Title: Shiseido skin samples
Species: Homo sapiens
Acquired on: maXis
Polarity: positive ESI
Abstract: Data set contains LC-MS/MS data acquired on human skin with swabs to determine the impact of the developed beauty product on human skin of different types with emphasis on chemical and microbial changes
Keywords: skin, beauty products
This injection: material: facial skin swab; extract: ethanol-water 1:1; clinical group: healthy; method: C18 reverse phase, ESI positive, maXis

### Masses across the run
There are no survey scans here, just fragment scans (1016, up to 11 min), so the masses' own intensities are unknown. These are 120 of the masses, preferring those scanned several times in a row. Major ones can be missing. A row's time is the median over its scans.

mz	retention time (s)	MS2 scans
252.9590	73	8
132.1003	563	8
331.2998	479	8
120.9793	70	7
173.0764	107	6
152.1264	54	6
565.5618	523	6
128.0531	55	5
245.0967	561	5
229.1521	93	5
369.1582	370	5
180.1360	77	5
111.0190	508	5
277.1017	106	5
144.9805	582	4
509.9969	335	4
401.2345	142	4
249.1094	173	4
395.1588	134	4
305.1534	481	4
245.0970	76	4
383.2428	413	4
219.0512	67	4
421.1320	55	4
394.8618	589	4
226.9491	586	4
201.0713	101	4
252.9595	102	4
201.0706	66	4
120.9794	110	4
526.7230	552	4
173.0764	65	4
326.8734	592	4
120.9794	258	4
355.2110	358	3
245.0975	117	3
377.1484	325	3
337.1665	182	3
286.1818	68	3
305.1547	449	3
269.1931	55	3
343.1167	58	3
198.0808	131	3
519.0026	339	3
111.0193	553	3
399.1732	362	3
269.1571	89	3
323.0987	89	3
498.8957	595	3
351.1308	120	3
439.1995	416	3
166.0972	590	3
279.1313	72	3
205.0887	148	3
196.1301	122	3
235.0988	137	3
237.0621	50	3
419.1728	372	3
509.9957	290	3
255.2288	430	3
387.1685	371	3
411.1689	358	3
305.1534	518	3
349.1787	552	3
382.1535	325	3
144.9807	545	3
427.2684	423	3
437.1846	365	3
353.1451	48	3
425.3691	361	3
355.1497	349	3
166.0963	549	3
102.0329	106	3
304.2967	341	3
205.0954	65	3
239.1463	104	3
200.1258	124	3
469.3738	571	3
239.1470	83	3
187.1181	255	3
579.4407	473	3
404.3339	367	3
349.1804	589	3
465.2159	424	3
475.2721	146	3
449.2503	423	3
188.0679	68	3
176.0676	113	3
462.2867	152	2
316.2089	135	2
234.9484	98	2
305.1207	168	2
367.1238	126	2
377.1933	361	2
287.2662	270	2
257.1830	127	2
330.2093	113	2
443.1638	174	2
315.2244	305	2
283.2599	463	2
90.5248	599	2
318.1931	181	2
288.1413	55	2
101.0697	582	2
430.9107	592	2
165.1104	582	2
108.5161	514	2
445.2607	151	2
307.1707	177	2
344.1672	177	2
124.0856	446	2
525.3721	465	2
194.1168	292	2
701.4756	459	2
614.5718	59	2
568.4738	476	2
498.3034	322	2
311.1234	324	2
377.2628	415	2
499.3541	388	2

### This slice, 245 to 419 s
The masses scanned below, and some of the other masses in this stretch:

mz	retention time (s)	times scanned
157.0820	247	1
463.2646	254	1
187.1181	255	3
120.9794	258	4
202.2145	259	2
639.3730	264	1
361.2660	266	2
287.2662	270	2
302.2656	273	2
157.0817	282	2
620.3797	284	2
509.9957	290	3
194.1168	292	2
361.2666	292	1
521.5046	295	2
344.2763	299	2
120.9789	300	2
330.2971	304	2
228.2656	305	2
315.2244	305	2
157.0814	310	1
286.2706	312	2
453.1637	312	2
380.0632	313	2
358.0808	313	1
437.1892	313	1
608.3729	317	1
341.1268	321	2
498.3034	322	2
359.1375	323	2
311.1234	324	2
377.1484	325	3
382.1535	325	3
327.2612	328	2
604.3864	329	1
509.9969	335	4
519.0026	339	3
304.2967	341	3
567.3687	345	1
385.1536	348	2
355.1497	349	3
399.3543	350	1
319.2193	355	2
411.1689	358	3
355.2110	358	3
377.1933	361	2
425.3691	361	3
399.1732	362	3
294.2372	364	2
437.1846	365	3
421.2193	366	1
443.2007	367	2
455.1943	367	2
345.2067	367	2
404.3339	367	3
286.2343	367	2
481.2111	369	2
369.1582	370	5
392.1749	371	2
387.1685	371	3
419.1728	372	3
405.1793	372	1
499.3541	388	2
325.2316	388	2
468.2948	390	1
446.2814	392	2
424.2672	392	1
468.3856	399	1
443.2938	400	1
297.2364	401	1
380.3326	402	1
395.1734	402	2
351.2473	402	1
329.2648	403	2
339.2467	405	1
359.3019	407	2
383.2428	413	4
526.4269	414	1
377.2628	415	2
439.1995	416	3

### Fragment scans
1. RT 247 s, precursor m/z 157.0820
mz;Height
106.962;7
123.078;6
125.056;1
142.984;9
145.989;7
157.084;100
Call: Best ion formula, uncertain: C6H14NaO3+. A better scan would help confirm this.

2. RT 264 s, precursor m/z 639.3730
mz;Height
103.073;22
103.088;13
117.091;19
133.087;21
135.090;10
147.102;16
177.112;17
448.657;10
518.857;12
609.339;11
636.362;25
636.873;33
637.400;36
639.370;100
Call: Small ions: 103.088 C4H11N2O+.

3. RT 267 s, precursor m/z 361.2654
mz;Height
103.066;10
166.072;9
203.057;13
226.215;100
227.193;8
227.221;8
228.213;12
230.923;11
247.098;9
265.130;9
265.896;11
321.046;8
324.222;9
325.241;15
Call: Best ion formula, uncertain: C18H37N2O5+. A better scan would help confirm this. (p = 0.64).
Peak formulas, by exact mass:
- 226.215 = C14H28NO+
- 166.072 = C5H12NO5+
Possible structures for C18H36N2O5 [M+H]+ (probability):
- CCCCCCCCCCCC(=O)NCCN(CC(=O)O)C(O)CO, p=0.27
- other, p=0.73

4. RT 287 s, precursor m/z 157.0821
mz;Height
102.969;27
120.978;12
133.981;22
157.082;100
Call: Likely inorganic or metal-containing ion. A better scan would help confirm this. (p = 0.73)

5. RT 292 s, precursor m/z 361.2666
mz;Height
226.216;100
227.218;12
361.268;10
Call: Best ion formula, uncertain: C18H37N2O5+. A better scan would help confirm this. (p = 0.69).
Peak formulas, by exact mass:
- 361.268 = C18H37N2O5+ (precursor)
- 226.216 = C14H28NO+
Possible structures for C18H36N2O5 [M+H]+ (probability):
- CCCCCCCCCCCC(=O)NCCN(CC(=O)O)C(O)CO, p=0.28
- other, p=0.72

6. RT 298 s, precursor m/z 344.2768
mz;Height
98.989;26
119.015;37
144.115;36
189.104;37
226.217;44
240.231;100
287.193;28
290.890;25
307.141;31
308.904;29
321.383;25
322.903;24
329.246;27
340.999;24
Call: Best ion formula, uncertain: C19H38NO4+. A better scan would help confirm this. Some main peaks are unassigned, so the spectrum may be mixed.

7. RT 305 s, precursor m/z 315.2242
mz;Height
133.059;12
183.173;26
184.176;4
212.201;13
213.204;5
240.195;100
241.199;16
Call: C16H31N2O4+; most likely C16H30N2O4 as [M+H]+. No structure assigned. (p = 0.94). Class: Carboxylic acids and derivatives.
Peak formulas, by exact mass:
- 240.195 = C14H26NO2+ (loss of C2H5NO2)
- 212.201 = C13H26NO+
- 183.173 = C12H23O+
- 133.059 = C4H9N2O3+
Possible structures for C16H30N2O4 [M+H]+ (probability):
- 2-[[2-(dodecanoylamino)acetyl]amino]acetic acid, CCCCCCCCCCCC(=O)NCC(=O)NCC(=O)O, p=0.44
- other, p=0.56

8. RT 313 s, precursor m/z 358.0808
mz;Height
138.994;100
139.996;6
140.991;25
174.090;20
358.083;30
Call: Level 2: Indomethacin | C19H16ClNO4 | [M+H]+ | COc1ccc2c(c1)c(CC(=O)O)c(C)n2C(=O)c1ccc(Cl)cc1.
Peak formulas, by exact mass:
- 358.083 = C19H17ClNO4+ (precursor)
- 174.090 = C11H12NO+
- 138.994 = C7H4ClO+ (piece *C(=O)c1ccc(Cl)cc1)

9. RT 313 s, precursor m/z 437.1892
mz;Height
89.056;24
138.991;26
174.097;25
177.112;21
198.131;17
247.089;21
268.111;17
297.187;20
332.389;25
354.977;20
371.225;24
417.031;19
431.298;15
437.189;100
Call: Best ion formula, uncertain: C24H30NaO6+. This ion alone may not settle the call. Some main peaks are unassigned, so the spectrum may be mixed.

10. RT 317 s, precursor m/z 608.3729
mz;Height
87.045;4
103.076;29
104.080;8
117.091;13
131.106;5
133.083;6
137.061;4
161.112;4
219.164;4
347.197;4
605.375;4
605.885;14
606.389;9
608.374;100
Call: Small ions: 87.045 C4H7O2+.

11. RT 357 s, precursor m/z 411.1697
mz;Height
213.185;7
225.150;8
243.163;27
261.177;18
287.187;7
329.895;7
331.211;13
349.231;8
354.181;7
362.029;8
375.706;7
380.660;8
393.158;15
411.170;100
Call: Neutral losses: H2O to 393.158, SO3 to 331.211.

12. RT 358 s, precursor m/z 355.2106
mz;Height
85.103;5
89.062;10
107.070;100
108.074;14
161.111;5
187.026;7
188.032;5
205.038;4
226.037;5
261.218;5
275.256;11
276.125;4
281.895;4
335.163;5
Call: Neutral losses: SO3 to 275.256. Small ions: 107.070 C4H11O3+.

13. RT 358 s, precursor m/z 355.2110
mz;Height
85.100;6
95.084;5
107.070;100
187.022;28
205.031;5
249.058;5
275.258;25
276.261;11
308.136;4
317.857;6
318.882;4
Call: [M+H]+ of C16H34O6S; probably 2-(2-dodecoxyethoxy)ethyl hydrogen sulfate, CCCCCCCCCCCCOCCOCCOS(=O)(=O)O or a near isomer. (p = 0.71). Class: Organic sulfuric acids and derivatives. A better scan would help confirm this.
Peak formulas, by exact mass:
- 275.258 = C16H35O3+ (loss of SO3)
- 107.070 = C4H11O3+
- 95.084 = C7H11+
- 85.100 = C6H13+

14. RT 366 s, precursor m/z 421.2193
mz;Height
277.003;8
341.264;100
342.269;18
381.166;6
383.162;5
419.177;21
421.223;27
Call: C18H38NaO7S+; most likely C18H38O7S as [M+Na]+. No structure assigned. (p = 0.93).
Peak formulas, by exact mass:
- 421.223 = C18H38NaO7S+ (precursor)
- 341.264 = C18H38NaO4+ (loss of SO3)
Possible structures for C18H38O7S [M+Na]+ (probability):
- 2-[2-(2-dodecoxyethoxy)ethoxy]ethyl hydrogen sulfate, CCCCCCCCCCCCOCCOCCOCCOS(=O)(=O)O, p=0.51
- other, p=0.49

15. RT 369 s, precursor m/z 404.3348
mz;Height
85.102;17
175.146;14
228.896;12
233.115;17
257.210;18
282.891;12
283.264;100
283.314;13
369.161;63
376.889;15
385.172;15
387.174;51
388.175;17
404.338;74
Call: Best ion formula, uncertain: C22H46NO5+. A better scan would help confirm this.

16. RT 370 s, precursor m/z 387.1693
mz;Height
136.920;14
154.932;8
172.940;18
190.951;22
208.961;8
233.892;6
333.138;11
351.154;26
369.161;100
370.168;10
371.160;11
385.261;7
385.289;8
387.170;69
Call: Formula candidates: C17H28N2O6P+ 0.51. The first would be C17H27N2O6P as [M+H]+. Assuming C17H28N2O6P+: fragment formulas: 369.161 C17H26N2O5P+, 333.138 C17H22N2O3P+, 190.951 C3N2O6P+. Neutral losses: H2O to 369.161, 3 H2O to 333.138.

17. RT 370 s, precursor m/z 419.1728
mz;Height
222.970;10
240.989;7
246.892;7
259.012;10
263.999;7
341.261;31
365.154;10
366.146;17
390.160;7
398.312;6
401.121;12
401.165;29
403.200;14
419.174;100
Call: Neutral losses: H2O to 401.165.

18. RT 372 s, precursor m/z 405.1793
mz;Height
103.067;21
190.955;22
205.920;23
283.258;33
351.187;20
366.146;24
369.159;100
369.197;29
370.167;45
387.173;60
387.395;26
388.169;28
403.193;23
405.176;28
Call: Formula candidates: C24H25N2O4+ 0.37. Neutral losses: 2 H2O to 369.159.

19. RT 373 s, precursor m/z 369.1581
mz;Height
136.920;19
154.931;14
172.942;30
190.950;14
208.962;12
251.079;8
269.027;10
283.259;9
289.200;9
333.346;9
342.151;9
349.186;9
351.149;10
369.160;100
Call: Neutral losses: H2O to 351.149, SO3 to 289.200.

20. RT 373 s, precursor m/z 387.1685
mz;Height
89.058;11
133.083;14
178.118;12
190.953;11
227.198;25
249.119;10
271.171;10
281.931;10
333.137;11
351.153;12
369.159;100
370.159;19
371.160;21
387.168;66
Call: Neutral losses: H2O to 369.159, 3 H2O to 333.137. Small ions: 89.058 C4H9O2+.

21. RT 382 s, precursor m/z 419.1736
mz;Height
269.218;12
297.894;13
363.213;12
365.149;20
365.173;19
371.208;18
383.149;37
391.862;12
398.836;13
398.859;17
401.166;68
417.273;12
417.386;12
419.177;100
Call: Formula candidates: C21H28N2O5P+ 0.45. Neutral losses: H2O to 401.166.

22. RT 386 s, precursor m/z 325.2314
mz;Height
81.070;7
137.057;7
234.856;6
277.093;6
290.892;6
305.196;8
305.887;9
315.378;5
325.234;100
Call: Best ion formula, uncertain: C17H34NaO4+. This ion alone may not settle the call.

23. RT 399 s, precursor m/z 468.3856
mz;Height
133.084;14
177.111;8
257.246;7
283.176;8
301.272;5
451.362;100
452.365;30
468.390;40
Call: C24H54NO7+; most likely C24H50O7 as [M+NH4]+. No structure assigned. (p = 0.91).
Peak formulas, by exact mass:
- 451.362 = C24H51O7+ (loss of NH3)
- 283.176 = C12H27O7+
- 257.246 = C16H33O2+
Possible structures for C24H50O7 [M+NH4]+ (probability):
- Hexaethylene glycol monododecyl ether, CCCCCCCCCCCCOCCOCCOCCOCCOCCOCCO, p=0.48
- other, p=0.52

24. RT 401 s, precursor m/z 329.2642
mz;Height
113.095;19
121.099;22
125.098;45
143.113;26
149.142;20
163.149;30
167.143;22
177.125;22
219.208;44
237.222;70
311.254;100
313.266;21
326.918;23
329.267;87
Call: Neutral losses: H2O to 311.254. Small ions: 149.142 C5H17N4O+.

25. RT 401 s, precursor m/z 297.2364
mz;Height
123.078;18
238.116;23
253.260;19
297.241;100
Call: Best ion formula, uncertain: C16H34NaO3+. This ion alone may not settle the call.

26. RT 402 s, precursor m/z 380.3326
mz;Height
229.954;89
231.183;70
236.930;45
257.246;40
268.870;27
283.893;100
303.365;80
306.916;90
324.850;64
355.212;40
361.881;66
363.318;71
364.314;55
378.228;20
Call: Best ion formula, uncertain: C20H46NO5+. A better scan would help confirm this. Some main peaks are unassigned, so the spectrum may be mixed.

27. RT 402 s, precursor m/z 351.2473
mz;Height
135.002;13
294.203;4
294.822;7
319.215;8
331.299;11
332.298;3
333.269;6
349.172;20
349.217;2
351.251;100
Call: Composition C19H36NaO4+; not identified further. This ion alone may not settle the call.

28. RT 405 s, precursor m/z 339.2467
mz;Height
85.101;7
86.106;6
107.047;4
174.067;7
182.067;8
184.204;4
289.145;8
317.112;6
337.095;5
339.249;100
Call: Composition C18H36NaO4+; not identified further. This ion alone may not settle the call.

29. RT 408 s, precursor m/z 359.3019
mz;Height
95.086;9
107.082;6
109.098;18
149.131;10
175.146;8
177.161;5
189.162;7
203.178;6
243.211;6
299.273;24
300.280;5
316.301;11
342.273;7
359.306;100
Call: Best ion formula, uncertain: C23H39N2O+. A better scan would help confirm this. (p = 0.83).
Peak formulas, by exact mass:
- 359.306 = C23H39N2O+ (precursor)
- 316.301 = C22H38N+ (loss of HNCO)
- 299.273 = C22H35+ (loss of CH4N2O)
- 243.211 = C18H27+
- 203.178 = C15H23+
- 189.162 = C14H21+
- 95.086 = C7H11+

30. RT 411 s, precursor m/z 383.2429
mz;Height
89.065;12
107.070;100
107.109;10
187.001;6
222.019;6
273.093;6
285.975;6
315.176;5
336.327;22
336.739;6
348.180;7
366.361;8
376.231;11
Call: [M+H]+ of C18H38O6S; a weak lead is 2-(2-tetradecoxyethoxy)ethyl hydrogen sulfate, CCCCCCCCCCCCCCOCCOCCOS(=O)(=O)O or something close to it. A better scan would help confirm this. (p = 0.57).
Peak formulas, by exact mass:
- 107.070 = C4H11O3+

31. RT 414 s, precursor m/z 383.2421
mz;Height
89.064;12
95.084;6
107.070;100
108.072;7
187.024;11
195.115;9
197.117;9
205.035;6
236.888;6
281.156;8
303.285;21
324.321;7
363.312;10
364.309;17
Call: Best ion formula, uncertain: C18H39O6S+. A better scan would help confirm this. (p = 0.73).
Peak formulas, by exact mass:
- 281.156 = C16H25O2S+
- 197.117 = C11H17O3+
- 107.070 = C4H11O3+
- 95.084 = C7H11+
Possible structures for C18H38O6S [M+H]+ (probability):
- 2-(2-tetradecoxyethoxy)ethyl hydrogen sulfate, CCCCCCCCCCCCCCOCCOCCOS(=O)(=O)O, p=0.46
- other, p=0.54

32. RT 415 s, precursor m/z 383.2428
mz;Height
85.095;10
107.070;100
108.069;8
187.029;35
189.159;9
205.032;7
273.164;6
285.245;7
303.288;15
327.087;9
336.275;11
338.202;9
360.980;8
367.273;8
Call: [M+H]+ of C18H38O6S; a weak lead is 2-(2-tetradecoxyethoxy)ethyl hydrogen sulfate, CCCCCCCCCCCCCCOCCOCCOS(=O)(=O)O or something close to it. A better scan would help confirm this. (p = 0.53).
Peak formulas, by exact mass:
- 303.288 = C18H39O3+ (loss of SO3)
- 285.245 = C17H33O3+
- 187.029 = C4H11O6S+
- 107.070 = C4H11O3+

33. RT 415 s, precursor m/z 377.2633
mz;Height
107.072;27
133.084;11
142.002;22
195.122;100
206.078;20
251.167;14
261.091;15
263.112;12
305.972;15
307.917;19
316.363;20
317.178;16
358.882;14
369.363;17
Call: Best ion formula, uncertain: C21H38NaO4+. This ion alone may not settle the call. Some main peaks are unassigned, so the spectrum may be mixed.

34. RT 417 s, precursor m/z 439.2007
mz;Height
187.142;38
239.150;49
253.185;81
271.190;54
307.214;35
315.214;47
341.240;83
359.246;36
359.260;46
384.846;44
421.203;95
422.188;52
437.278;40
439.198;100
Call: Best ion formula, uncertain: C21H28N4NaO5+. A better scan would help confirm this.

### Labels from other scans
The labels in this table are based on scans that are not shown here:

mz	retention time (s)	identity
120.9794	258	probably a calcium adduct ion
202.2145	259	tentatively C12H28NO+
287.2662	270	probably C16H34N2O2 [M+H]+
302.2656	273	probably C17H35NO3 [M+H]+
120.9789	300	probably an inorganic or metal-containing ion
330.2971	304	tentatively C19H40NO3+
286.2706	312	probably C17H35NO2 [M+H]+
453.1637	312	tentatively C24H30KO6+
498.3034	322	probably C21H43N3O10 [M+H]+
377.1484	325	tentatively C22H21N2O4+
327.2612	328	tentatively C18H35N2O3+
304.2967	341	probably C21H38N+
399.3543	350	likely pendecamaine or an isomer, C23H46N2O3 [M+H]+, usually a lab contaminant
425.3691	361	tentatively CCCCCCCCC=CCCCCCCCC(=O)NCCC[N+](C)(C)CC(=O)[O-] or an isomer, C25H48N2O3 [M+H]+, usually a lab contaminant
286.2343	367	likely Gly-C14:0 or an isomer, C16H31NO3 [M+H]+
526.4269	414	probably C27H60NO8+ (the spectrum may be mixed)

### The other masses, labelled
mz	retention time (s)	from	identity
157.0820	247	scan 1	tentatively C6H14NaO3+
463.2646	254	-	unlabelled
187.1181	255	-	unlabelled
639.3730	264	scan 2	unlabelled
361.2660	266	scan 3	tentatively C18H37N2O5+
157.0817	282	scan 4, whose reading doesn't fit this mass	unlabelled
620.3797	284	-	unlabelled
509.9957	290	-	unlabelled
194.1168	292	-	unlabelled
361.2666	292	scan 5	tentatively C18H37N2O5+
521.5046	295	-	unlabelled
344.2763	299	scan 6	tentatively C19H38NO4+ (the spectrum may be mixed)
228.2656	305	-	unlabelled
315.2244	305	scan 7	probably C16H30N2O4 [M+H]+
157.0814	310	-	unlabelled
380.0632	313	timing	probably [M+Na]+ of the molecule that gives 358.0808 (putatively Indomethacin)
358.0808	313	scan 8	putatively Indomethacin, C19H16ClNO4 [M+H]+
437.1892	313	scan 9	tentatively C24H30NaO6+ (the spectrum may be mixed)
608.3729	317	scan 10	unlabelled
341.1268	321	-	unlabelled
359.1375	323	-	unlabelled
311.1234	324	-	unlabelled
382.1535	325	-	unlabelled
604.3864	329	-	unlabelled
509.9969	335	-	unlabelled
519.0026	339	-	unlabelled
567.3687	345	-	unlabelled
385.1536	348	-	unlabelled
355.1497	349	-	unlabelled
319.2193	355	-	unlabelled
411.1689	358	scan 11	unlabelled
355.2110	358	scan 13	likely 2-(2-dodecoxyethoxy)ethyl hydrogen sulfate or an isomer, C16H34O6S [M+H]+, usually a lab contaminant
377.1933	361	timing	probably [M+Na]+ of the molecule that gives 355.2110 (likely 2-(2-dodecoxyethoxy)ethyl hydrogen sulfate or an isomer), usually a lab contaminant
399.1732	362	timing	probably [M+2Na-H]+ of the molecule that gives 355.2110 (likely 2-(2-dodecoxyethoxy)ethyl hydrogen sulfate or an isomer), usually a lab contaminant
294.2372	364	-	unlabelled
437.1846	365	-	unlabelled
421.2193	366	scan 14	probably C18H38O7S [M+Na]+
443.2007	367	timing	probably [M+2Na-H]+ of the molecule that gives 421.2193 (C18H38O7S)
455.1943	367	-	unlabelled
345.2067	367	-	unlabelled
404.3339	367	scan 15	tentatively C22H46NO5+
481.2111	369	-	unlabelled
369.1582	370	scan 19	unlabelled
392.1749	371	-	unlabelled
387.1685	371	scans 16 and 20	unlabelled
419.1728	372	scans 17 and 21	unlabelled
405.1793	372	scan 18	unlabelled
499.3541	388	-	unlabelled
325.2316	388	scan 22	tentatively C17H34NaO4+
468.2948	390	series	likely an ethoxylated polymer, one of a series with steps of C2H4O
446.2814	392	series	likely an ethoxylated polymer, one of a series with steps of C2H4O
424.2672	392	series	likely an ethoxylated polymer, one of a series with steps of C2H4O
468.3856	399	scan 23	probably C24H50O7 [M+NH4]+
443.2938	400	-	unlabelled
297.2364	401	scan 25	tentatively C16H34NaO3+
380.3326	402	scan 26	tentatively C20H46NO5+ (the spectrum may be mixed)
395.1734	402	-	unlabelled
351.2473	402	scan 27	probably C19H36NaO4+
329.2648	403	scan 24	unlabelled
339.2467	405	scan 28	probably C18H36NaO4+
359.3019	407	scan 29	tentatively C23H39N2O+
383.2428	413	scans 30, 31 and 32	tentatively 2-(2-tetradecoxyethoxy)ethyl hydrogen sulfate or an isomer, C18H38O6S [M+H]+, usually a lab contaminant
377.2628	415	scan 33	tentatively C21H38NaO4+ (the spectrum may be mixed)
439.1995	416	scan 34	tentatively C21H28N4NaO5+

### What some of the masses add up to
- At 313 s, 2 masses probably come from one molecule, putatively Indomethacin (C19H16ClNO4): 358.0808 [M+H]+ and 380.0632 [M+Na]+.
- At 358 s, 3 masses probably come from one molecule, likely 2-(2-dodecoxyethoxy)ethyl hydrogen sulfate or an isomer (C16H34O6S), usually a lab contaminant: 355.2110 [M+H]+, 377.1933 [M+Na]+ and 399.1732 [M+2Na-H]+.
- At 366 s, 2 masses probably come from one molecule, C18H38O7S: 421.2193 [M+Na]+ and 443.2007 [M+2Na-H]+.